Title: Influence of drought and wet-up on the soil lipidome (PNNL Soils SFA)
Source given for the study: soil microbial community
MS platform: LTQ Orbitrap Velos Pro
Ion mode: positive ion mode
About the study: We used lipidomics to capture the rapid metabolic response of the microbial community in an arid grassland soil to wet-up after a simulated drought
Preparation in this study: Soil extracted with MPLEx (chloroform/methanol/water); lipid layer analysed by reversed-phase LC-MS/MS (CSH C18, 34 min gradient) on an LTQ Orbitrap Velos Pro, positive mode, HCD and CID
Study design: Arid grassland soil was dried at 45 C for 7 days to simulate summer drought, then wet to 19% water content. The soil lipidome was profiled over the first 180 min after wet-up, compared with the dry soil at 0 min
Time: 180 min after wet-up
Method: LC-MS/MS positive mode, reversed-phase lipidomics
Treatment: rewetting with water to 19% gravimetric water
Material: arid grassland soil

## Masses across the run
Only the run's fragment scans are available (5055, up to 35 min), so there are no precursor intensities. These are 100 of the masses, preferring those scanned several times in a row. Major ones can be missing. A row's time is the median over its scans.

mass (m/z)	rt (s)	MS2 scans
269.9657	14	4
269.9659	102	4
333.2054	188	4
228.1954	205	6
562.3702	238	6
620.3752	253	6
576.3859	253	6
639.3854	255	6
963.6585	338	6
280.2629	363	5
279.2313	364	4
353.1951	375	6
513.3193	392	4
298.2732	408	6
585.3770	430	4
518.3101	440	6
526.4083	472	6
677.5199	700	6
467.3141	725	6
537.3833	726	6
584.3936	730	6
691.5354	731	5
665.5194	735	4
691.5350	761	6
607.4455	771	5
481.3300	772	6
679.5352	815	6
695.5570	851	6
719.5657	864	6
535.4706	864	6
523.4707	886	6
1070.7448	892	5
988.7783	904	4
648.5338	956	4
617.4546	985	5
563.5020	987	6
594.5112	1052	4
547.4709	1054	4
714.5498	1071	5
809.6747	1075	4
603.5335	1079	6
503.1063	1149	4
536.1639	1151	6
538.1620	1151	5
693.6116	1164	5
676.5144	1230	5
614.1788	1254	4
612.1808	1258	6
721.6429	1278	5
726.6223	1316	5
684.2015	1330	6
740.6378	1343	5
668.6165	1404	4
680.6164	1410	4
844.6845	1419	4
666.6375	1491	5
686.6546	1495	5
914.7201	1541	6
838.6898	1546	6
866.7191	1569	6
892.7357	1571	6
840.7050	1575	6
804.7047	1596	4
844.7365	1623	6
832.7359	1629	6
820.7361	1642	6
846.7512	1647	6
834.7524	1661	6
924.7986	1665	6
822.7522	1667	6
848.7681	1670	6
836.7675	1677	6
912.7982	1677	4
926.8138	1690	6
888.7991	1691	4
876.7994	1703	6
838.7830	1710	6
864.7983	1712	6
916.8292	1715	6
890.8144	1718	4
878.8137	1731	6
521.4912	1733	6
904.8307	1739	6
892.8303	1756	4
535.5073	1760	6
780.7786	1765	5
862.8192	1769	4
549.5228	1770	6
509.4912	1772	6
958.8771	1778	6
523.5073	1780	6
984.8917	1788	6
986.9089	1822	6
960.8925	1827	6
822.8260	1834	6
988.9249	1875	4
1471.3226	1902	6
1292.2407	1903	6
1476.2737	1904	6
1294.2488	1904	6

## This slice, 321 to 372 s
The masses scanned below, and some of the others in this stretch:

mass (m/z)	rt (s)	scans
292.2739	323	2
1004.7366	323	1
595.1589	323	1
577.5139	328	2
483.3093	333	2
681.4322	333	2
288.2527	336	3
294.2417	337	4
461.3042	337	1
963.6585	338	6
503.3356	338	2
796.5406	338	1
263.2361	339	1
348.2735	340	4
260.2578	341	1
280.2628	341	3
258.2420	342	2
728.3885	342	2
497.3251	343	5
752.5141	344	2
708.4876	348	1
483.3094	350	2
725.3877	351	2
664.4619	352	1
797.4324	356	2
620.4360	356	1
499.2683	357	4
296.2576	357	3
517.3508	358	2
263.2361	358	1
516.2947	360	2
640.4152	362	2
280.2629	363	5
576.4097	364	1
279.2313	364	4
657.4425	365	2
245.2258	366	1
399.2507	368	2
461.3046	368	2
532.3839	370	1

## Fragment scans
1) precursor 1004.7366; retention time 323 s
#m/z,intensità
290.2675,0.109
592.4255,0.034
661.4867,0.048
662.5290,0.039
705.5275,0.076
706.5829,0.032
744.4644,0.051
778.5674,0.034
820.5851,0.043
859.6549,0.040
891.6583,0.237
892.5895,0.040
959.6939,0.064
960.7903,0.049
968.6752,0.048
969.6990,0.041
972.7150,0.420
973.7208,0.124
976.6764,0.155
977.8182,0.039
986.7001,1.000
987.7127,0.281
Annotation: A weak lead: Hex2Cer 46:5;O2, C58H103NO13, [M+H-H2O]+.
Peak formulas, by exact mass: 290.2675 C16H36NO3+; 661.4867 C36H69O10+; 705.5275 C42H73O8+; 891.6583 C55H89NO8+•; 969.6990 C58H97O11+ (H2O + NH3 lost); 986.7001 C58H98O12+•; 987.7127 C58H99O12+ (NH3 lost)

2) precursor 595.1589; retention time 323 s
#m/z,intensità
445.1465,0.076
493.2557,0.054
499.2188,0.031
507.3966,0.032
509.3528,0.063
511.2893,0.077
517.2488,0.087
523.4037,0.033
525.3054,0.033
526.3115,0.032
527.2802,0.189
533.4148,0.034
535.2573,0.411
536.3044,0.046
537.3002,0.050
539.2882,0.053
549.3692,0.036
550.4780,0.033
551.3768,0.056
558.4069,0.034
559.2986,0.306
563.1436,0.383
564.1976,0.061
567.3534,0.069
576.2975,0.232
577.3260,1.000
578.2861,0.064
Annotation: Tentative composition C34H27O10+. This scan alone may not settle the call. Much of the strong signal is not assigned to this ion.

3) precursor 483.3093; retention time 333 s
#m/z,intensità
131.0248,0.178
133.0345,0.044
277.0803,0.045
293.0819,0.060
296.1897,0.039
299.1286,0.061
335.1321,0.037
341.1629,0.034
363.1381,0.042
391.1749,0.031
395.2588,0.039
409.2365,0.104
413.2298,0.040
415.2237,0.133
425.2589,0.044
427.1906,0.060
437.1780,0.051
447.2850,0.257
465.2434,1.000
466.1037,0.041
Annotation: The ion is C30H43O5+. This scan alone may not settle the call. Much of the strong signal is not assigned to this ion.

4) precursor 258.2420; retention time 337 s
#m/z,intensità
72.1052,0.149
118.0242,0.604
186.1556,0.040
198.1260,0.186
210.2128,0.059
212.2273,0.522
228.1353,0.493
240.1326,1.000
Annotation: The ion is C15H32NO2+. Much of the strong signal is not assigned to this ion.

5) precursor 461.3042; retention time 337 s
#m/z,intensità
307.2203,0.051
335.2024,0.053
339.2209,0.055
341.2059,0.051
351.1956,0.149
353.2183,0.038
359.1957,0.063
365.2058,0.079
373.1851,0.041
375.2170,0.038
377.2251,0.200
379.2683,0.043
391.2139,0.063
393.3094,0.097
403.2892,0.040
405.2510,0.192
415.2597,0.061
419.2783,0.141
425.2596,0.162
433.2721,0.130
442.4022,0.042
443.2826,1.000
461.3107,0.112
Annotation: Tentative composition C31H41O3+. May be an in-source fragment. Much of the strong signal is not assigned to this ion.

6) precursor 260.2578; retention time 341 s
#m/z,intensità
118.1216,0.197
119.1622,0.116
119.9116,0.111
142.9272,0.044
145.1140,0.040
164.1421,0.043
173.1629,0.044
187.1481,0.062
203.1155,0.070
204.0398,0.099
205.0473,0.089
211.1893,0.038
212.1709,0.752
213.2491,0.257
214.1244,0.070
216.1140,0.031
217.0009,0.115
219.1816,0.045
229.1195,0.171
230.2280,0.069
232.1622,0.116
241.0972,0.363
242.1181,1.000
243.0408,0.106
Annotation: Tentative composition C15H34NO2+. Much of the strong signal is not assigned to this ion.

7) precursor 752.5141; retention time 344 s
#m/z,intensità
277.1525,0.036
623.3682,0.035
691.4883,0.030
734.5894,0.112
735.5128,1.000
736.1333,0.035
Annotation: The ion is C38H74NO13+. This scan alone may not settle the call.

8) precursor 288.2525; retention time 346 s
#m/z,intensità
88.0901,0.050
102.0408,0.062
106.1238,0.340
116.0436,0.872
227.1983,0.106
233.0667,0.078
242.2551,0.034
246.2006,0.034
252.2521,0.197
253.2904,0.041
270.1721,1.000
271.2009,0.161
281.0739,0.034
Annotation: Tentative composition C16H34NO3+. Much of the strong signal is not assigned to this ion.

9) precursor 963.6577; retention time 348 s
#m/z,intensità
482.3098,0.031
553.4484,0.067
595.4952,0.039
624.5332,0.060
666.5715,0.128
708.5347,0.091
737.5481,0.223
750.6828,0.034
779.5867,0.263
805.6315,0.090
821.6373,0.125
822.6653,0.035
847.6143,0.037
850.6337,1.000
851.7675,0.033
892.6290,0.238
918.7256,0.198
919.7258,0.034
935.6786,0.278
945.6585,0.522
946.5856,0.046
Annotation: Tentative composition C48H87N10O10+. Another ion of the same compound would help confirm this.
Peak formulas, by exact mass: 553.4484 C23H57N10O5+; 624.5332 C41H70NO3+; 821.6373 C47H81N8O4+ (CH6N2O6 lost)

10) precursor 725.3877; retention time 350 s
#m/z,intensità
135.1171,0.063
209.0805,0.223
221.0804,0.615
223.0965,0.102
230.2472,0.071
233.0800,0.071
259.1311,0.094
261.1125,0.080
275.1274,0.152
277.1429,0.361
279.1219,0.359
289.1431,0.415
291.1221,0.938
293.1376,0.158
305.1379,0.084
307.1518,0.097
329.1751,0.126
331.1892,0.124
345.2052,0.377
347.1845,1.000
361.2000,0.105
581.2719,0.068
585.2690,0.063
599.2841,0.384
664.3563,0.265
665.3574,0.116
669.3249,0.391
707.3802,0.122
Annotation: Precursor loses C4H8 to 669.3249. Ranked ion formulas (unconfirmed): C41H57O11+, score 0.83; C42H53N4O7+, score 0.09. The first would be C41H56O11 as [M+H]+. If C41H57O11+: fragments: 669.3249 C37H49O11+, 599.2841 C33H43O10+, 585.2690 C32H41O10+, 581.2719 C33H41O9+, 361.2000 C21H29O5+, 347.1845 C20H27O5+, 345.2052 C21H29O4+, 331.1892 C20H27O4+, 329.1751 C20H25O4+, 305.1379 C17H21O5+, 293.1376 C16H21O5+, 291.1221 C16H19O5+, 289.1431 C17H21O4+, 279.1219 C15H19O5+, 277.1429 C16H21O4+, 275.1274 C16H19O4+, 233.0800 C13H13O4+, 223.0965 C12H15O4+, 221.0804 C12H13O4+, 209.0805 C11H13O4+, 135.1171 C10H15+. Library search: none.

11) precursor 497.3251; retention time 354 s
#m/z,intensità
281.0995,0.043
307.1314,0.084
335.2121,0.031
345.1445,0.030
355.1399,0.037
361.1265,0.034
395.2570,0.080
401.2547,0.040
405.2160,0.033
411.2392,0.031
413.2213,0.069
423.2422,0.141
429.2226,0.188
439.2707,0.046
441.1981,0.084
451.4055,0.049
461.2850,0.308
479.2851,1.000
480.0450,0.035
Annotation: The ion is C31H45O5+. This scan alone may not settle the call. Much of the strong signal is not assigned to this ion.

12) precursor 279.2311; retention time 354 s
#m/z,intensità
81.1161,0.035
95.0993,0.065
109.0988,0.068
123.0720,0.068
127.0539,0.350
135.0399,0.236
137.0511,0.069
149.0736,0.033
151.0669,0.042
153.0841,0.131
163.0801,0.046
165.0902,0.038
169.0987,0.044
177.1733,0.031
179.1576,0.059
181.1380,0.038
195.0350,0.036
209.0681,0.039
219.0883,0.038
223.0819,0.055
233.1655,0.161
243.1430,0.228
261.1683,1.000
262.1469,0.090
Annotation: The ion is C18H31O2+. This scan alone may not settle the call. Much of the strong signal is not assigned to this ion.

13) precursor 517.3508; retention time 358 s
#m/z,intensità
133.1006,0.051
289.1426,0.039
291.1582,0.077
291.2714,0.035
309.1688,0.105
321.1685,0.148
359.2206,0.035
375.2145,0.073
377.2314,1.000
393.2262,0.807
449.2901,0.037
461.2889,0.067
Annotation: Likely formula C31H48O6 ([M+H]+, ion C31H49O6+).
Peak formulas, by exact mass: 133.1006 C10H13+; 291.1582 C17H23O4+; 309.1688 C17H25O5+; 321.1685 C18H25O5+ (C13H24O lost); 375.2145 C22H31O5+ (C9H18O lost); 377.2314 C22H33O5+ (C9H16O lost); 393.2262 C22H33O6+ (C9H16 lost); 461.2889 C27H41O6+ (C4H8 lost)

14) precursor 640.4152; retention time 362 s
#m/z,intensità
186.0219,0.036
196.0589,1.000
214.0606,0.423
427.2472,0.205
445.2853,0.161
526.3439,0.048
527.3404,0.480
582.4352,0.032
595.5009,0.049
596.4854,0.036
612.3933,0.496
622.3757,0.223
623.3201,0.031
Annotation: The ion is C33H58N3O9+. This scan alone may not settle the call.

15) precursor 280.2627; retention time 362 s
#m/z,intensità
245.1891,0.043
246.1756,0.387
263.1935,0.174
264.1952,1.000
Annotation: Tentative composition C18H34NO+. Much of the strong signal is not assigned to this ion.

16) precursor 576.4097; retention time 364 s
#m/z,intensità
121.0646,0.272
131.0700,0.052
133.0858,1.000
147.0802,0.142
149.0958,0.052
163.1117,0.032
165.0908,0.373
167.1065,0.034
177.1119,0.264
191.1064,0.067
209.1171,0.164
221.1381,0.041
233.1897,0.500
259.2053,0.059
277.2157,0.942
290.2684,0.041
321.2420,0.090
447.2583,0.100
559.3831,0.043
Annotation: Tentatively Anapoe-X-114, CC(C)(C)CC(C)(C)c1ccc(OCCOCCOCCOCCOCCOCCOCCOCCO)cc1 (C30H54O9, [M+NH4]+).
Peak formulas, by exact mass: 121.0646 C8H9O+; 131.0700 C6H11O3+; 133.0858 C6H13O3+; 147.0802 C10H11O+; 149.0958 C10H13O+; 165.0908 C10H13O2+; 177.1119 C8H17O4+; 191.1064 C12H15O2+; 209.1171 C12H17O3+; 221.1381 C10H21O5+; 233.1897 C16H25O+; 259.2053 C18H27O+; 277.2157 C18H29O2+; 290.2684 C16H36NO3+; 447.2583 C22H39O9+ (C8H19N lost); 559.3831 C30H55O9+ (NH3 lost)
Candidates for C30H54O9 [M+NH4]+, with the chance of each: Anapoe-X-114, CC(C)(C)CC(C)(C)c1ccc(OCCOCCOCCOCCOCCOCCOCCOCCO)cc1 61%; other 39%

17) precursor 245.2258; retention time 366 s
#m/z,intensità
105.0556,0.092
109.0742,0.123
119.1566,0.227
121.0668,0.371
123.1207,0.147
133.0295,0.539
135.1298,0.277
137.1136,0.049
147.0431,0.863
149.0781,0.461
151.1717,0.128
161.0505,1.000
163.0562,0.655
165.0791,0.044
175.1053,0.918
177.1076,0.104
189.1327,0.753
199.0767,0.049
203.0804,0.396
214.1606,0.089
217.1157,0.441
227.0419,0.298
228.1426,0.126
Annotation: The ion is C18H29+. This scan alone may not settle the call. Much of the strong signal is not assigned to this ion.

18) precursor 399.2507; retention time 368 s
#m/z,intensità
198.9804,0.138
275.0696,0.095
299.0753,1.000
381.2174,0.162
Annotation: Tentative composition C18H40O7P+. This scan alone may not settle the call. Much of the strong signal is not assigned to this ion.

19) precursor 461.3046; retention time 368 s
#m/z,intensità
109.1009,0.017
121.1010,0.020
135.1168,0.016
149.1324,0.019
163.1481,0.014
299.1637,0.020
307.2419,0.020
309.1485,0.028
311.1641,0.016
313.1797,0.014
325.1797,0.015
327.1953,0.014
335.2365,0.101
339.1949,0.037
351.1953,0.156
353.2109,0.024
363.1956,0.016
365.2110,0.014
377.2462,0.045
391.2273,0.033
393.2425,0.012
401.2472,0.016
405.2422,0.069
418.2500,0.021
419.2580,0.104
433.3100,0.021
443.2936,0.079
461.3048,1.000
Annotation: Precursor loses H2O to 443.2936, CO to 433.3100, C3H6 to 419.2580, C4H8 to 405.2422. Ranked ion formulas (unconfirmed): C31H41O3+, score 0.90. If C31H41O3+: peaks explained: 443.2936 C31H39O2+, 433.3100 C30H41O2+, 419.2580 C28H35O3+, 405.2422 C27H33O3+, 401.2472 C28H33O2+, 393.2425 C26H33O3+, 377.2462 C26H33O2+, 365.2110 C24H29O3+, 363.1956 C24H27O3+, 353.2109 C23H29O3+, 351.1953 C23H27O3+, 339.1949 C22H27O3+, 335.2365 C24H31O+, 327.1953 C21H27O3+, 325.1797 C21H25O3+, 313.1797 C20H25O3+, 311.1641 C20H23O3+, 309.1485 C20H21O3+, 307.2419 C23H31+, 299.1637 C19H23O3+, 163.1481 C12H19+, 149.1324 C11H17+, 135.1168 C10H15+, 121.1010 C9H13+, 109.1009 C8H13+. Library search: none.

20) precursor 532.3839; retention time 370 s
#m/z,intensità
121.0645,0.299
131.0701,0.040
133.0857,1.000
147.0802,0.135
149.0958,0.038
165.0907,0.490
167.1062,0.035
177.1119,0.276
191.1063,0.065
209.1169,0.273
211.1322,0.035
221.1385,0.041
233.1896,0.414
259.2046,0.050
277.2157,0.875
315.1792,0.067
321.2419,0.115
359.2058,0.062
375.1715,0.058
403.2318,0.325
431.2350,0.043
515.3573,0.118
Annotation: [M+NH4]+ of C28H50O8, probably CC(C)(C)CC(C)(C)c1ccc(OCCOCCOCCOCCOCCOCCOCCO)cc1. Class: Benzene and substituted derivatives.
Peak formulas, by exact mass: 121.0645 C8H9O+; 131.0701 C6H11O3+; 147.0802 C10H11O+; 165.0907 C10H13O2+; 191.1063 C12H15O2+; 209.1169 C12H17O3+; 233.1896 C16H25O+ from *CCOc1ccc(C(C)(C)CC(C)(C)C)cc1; 259.2046 C18H27O+; 277.2157 C18H29O2+ from *CCOCCOc1ccc(C(C)(C)CC(C)(C)C)cc1; 315.1792 C16H27O6+; 359.2058 C18H31O7+ (C10H23NO lost); 403.2318 C20H35O8+ from *c1ccc(OCCOCCOCCOCCOCCOCCOCCO)cc1; 515.3573 C28H51O8+ (NH3 lost)
Candidates for C28H50O8 [M+NH4]+, with the chance of each: CC(C)(C)CC(C)(C)c1ccc(OCCOCCOCCOCCOCCOCCOCCO)cc1 73%; other 27%

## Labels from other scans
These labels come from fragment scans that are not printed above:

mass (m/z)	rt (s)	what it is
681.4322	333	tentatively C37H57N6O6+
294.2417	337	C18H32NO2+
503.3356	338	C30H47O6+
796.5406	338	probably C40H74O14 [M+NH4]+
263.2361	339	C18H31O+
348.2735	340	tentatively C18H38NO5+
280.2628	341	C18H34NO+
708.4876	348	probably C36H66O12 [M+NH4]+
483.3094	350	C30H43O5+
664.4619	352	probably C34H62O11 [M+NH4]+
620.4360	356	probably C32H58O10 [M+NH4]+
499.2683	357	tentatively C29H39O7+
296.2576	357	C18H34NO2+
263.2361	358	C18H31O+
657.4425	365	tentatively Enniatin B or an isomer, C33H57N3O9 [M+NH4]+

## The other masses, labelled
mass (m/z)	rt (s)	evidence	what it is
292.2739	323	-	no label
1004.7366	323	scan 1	tentatively Hex2Cer 46:5;O2, C58H103NO13 [M+H-H2O]+
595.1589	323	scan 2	tentatively C34H27O10+ (the spectrum may be mixed)
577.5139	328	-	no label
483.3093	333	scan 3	probably C30H43O5+ (the spectrum may be mixed)
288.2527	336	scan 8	tentatively C16H34NO3+ (the spectrum may be mixed)
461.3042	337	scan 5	tentatively C31H41O3+ (the spectrum may be mixed)
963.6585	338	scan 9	tentatively C48H87N10O10+
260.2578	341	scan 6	tentatively C15H34NO2+ (the spectrum may be mixed)
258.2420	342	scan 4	probably C15H32NO2+ (the spectrum may be mixed)
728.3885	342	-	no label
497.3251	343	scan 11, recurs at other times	probably C31H45O5+ (the spectrum may be mixed) (perhaps background, or a peak's tail)
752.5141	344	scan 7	probably C38H74NO13+
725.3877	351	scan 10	no label
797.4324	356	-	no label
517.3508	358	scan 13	probably C31H48O6 [M+H]+
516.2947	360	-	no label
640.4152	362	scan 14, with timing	probably [M+H]+ of the molecule that gives 657.4425 (tentatively Enniatin B or an isomer)
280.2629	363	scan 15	tentatively C18H34NO+ (the spectrum may be mixed)
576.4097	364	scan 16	tentatively Anapoe-X-114, C30H54O9 [M+NH4]+, usually a lab contaminant
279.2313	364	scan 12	probably C18H31O2+ (the spectrum may be mixed)
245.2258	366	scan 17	probably C18H29+ (the spectrum may be mixed)
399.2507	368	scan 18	tentatively C18H40O7P+ (the spectrum may be mixed)
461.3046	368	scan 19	no label
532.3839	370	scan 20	likely CC(C)(C)CC(C)(C)c1ccc(OCCOCCOCCOCCOCCOCCOCCO)cc1, C28H50O8 [M+NH4]+, usually a lab contaminant

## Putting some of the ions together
- At 365 s, 2 masses probably come from one molecule, tentatively Enniatin B or an isomer (C33H57N3O9): 657.4425 [M+NH4]+ and 640.4152 [M+H]+.